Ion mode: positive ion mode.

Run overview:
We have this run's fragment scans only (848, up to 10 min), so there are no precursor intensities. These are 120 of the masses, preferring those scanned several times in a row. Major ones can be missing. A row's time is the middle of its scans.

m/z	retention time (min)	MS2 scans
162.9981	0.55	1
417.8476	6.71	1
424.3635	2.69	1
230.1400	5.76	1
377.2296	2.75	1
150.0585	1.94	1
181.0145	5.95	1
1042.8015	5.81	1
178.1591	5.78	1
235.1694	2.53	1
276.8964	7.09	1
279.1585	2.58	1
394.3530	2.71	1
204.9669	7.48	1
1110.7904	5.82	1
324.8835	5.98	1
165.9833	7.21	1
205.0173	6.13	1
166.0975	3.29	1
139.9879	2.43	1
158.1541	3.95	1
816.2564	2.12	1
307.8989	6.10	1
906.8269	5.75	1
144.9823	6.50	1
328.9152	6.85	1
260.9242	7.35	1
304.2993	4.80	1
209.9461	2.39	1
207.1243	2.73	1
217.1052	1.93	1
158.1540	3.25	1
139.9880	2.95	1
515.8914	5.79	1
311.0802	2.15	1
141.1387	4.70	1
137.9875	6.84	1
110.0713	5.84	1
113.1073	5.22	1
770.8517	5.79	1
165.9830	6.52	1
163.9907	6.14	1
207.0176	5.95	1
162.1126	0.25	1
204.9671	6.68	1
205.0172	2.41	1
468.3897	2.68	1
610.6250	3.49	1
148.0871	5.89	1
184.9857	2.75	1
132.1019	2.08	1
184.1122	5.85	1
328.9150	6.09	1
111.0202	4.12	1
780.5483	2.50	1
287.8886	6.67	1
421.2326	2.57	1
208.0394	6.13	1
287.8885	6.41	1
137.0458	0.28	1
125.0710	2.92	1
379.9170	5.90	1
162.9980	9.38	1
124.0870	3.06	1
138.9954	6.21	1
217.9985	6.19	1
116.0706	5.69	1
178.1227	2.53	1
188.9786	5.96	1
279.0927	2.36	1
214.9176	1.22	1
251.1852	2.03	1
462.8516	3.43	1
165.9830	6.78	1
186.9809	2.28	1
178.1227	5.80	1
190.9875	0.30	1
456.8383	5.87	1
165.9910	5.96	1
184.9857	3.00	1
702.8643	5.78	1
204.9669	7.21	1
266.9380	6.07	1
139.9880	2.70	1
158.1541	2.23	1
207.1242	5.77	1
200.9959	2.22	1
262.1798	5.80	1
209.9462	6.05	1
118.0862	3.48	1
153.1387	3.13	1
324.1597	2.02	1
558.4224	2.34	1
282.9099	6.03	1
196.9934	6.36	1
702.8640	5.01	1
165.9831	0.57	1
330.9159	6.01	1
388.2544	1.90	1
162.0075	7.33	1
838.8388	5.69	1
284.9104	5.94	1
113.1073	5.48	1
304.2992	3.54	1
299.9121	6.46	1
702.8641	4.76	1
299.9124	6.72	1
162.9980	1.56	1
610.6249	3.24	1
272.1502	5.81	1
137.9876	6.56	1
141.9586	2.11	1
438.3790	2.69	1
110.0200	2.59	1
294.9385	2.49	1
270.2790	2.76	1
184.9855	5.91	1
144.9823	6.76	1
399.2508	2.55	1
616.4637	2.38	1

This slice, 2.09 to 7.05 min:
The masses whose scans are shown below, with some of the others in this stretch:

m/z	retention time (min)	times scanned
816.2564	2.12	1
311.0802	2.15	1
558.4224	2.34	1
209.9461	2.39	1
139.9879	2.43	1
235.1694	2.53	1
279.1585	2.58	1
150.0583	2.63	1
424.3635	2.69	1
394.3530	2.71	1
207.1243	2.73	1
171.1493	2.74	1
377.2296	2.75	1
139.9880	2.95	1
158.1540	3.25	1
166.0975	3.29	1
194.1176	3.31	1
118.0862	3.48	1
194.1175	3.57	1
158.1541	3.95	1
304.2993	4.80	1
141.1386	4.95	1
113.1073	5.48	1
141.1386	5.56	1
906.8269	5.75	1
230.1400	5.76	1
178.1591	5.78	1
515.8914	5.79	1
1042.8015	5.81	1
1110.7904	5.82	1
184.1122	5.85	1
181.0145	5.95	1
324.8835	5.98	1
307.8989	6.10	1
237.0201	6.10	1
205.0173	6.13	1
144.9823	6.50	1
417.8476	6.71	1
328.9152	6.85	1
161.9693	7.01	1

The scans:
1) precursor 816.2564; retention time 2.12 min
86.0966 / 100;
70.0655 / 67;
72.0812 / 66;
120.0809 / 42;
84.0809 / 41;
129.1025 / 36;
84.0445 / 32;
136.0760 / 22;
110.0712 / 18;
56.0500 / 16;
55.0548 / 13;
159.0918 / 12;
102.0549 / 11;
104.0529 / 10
Unassigned.

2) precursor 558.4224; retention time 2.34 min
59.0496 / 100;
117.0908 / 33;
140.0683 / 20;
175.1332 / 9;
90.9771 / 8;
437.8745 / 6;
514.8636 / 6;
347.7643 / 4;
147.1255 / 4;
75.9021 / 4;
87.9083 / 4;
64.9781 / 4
Assigned product ions: 175.1332 C9H19O3+, 117.0908 C6H13O2+, 59.0496 C3H7O+. Likely PPG (9), CC(O)COC(C)COC(C)COC(C)COC(C)COC(C)COC(C)COC(C)COC(C)CO or a close isomer (C27H56O10, [M+NH4]+).
Ranked candidates for C27H56O10 [M+NH4]+: PPG (9), CC(O)COC(C)COC(C)COC(C)COC(C)COC(C)COC(C)COC(C)COC(C)CO: 47%; other: 53%

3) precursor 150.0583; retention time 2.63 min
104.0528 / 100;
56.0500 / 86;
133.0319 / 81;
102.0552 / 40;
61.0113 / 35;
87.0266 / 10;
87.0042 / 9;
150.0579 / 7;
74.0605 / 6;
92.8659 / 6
Assigned product ions: 133.0319 C5H9O2S+, 104.0528 C4H10NS+, 102.0552 C4H8NO2+, 87.0266 C4H7S+, 61.0113 C2H5S+, 56.0500 C3H6N+. Level 2: Methionine | C5H11NO2S | [M+H]+ | CSCCC(N)C(=O)O

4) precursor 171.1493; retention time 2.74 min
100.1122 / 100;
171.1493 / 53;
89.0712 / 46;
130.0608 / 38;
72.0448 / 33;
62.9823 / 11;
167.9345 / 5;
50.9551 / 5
Assigned product ions: 100.1122 C6H14N+, 89.0712 C3H9N2O+, 72.0448 C3H6NO+. Likely formula C9H18N2O ([M+H]+, ion C9H19N2O+).

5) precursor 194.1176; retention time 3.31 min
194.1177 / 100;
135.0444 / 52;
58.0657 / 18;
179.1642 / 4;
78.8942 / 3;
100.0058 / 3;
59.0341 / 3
Likely formula C11H15NO2 ([M+H]+, ion C11H16NO2+).
Ranked candidates for C11H15NO2 [M+H]+: 1,3-Benzodioxolylbutanamine, CCC(N)Cc1ccc2c(c1)OCO2: 20%; 3-[[ethyl(methyl)amino]methyl]benzoic acid, CCN(C)Cc1cccc(C(=O)O)c1: 4%; CNC(C)Cc1cccc(C(=O)O)c1 (in silico): 3%; other: 73%

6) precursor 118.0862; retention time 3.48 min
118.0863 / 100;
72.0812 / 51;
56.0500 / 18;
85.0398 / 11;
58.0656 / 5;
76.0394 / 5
The ion is C5H12NO2+.

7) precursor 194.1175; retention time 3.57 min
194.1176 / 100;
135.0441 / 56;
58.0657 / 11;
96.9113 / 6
Likely formula C11H15NO2 ([M+H]+, ion C11H16NO2+).
Ranked candidates for C11H15NO2 [M+H]+: 1,3-Benzodioxolylbutanamine, CCC(N)Cc1ccc2c(c1)OCO2: 11%; CNC(C)Cc1cccc(C(=O)O)c1 (in silico): 9%; 4-[[ethyl(methyl)amino]methyl]benzoic acid, CCN(C)Cc1ccc(C(=O)O)cc1: 3%; 3-[[ethyl(methyl)amino]methyl]benzoic acid, CCN(C)Cc1cccc(C(=O)O)c1: 3%; other: 74%

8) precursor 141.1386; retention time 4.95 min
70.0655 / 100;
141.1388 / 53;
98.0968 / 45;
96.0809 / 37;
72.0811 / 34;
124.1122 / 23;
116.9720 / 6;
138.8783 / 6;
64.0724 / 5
Fragments: 98.0968 C6H12N+, 96.0809 C6H10N+, 70.0655 C4H8N+. Likely formula C8H16N2 ([M+H]+, ion C8H17N2+).

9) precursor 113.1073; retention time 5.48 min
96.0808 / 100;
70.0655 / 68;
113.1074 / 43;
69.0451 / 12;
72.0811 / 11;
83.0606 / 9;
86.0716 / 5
Likely formula C6H12N2 ([M+H]+, ion C6H13N2+).
Ranked candidates for C6H12N2 [M+H]+: 2,4,5-trimethyl-2,3-dihydro-1H-imidazole, CC1=C(C)NC(C)N1: 6%; 5,6-dimethyl-1,2,3,6-tetrahydropyrazine, CC1=NCCNC1C: 6%; other: 88%

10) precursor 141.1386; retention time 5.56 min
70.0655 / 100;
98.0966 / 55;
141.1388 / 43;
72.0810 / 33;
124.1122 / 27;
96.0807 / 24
The ion is C8H17N2+.

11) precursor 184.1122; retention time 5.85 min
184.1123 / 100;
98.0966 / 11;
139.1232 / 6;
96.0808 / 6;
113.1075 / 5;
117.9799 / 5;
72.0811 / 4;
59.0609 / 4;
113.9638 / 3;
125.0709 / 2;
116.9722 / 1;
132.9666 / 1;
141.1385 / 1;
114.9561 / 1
Not annotated.

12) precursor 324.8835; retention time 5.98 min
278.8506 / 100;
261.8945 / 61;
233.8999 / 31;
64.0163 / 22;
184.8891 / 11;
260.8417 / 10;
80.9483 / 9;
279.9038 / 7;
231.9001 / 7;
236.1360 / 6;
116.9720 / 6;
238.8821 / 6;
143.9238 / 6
Reads as inorganic or metal-containing ion.

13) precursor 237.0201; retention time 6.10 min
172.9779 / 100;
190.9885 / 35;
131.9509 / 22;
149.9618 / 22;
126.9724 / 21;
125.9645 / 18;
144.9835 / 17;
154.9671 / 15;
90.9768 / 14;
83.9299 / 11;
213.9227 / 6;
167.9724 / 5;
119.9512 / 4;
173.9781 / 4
Reads as inorganic or metal-containing ion.

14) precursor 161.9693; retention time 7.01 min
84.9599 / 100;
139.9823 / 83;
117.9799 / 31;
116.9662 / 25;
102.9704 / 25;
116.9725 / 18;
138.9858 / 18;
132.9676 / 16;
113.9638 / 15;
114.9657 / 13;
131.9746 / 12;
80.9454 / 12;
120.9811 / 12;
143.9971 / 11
Reads as inorganic or metal-containing ion.

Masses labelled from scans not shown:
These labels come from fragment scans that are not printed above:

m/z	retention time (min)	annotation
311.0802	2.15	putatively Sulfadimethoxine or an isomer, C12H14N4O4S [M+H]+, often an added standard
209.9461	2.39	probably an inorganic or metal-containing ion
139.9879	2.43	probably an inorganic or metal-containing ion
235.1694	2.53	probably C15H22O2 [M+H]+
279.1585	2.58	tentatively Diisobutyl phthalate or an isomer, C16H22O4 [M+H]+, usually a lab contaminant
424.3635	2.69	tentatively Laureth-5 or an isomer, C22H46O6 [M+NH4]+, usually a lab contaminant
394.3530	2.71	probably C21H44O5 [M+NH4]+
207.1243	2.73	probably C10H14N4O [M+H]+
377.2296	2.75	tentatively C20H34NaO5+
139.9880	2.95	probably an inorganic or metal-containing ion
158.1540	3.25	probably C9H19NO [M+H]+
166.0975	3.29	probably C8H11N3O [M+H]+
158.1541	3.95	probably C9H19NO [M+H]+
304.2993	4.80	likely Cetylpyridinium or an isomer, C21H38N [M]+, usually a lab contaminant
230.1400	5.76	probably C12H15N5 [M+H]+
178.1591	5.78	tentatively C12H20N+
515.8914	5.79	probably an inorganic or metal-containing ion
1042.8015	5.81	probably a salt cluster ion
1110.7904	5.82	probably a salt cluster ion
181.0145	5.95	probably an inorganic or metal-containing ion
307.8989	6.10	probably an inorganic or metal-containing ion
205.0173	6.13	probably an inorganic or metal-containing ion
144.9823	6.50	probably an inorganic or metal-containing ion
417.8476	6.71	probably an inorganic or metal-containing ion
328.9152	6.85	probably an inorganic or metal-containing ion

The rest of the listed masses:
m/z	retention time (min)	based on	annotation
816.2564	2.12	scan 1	unlabelled
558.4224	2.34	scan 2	likely PPG (9) or an isomer, C27H56O10 [M+NH4]+, usually a lab contaminant
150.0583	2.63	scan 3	putatively Methionine, C5H11NO2S [M+H]+
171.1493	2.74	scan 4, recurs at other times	probably C9H18N2O [M+H]+ (perhaps background, or a peak's tail)
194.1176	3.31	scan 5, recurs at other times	probably C11H15NO2 [M+H]+ (perhaps background, or a peak's tail)
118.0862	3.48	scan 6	C5H12NO2+
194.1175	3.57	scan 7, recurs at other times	probably C11H15NO2 [M+H]+ (perhaps background, or a peak's tail)
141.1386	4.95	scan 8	probably C8H16N2 [M+H]+
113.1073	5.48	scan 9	probably C6H12N2 [M+H]+
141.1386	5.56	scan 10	C8H17N2+
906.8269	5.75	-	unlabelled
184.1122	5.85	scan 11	unlabelled
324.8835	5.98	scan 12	probably an inorganic or metal-containing ion
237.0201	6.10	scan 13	probably an inorganic or metal-containing ion
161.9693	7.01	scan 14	probably an inorganic or metal-containing ion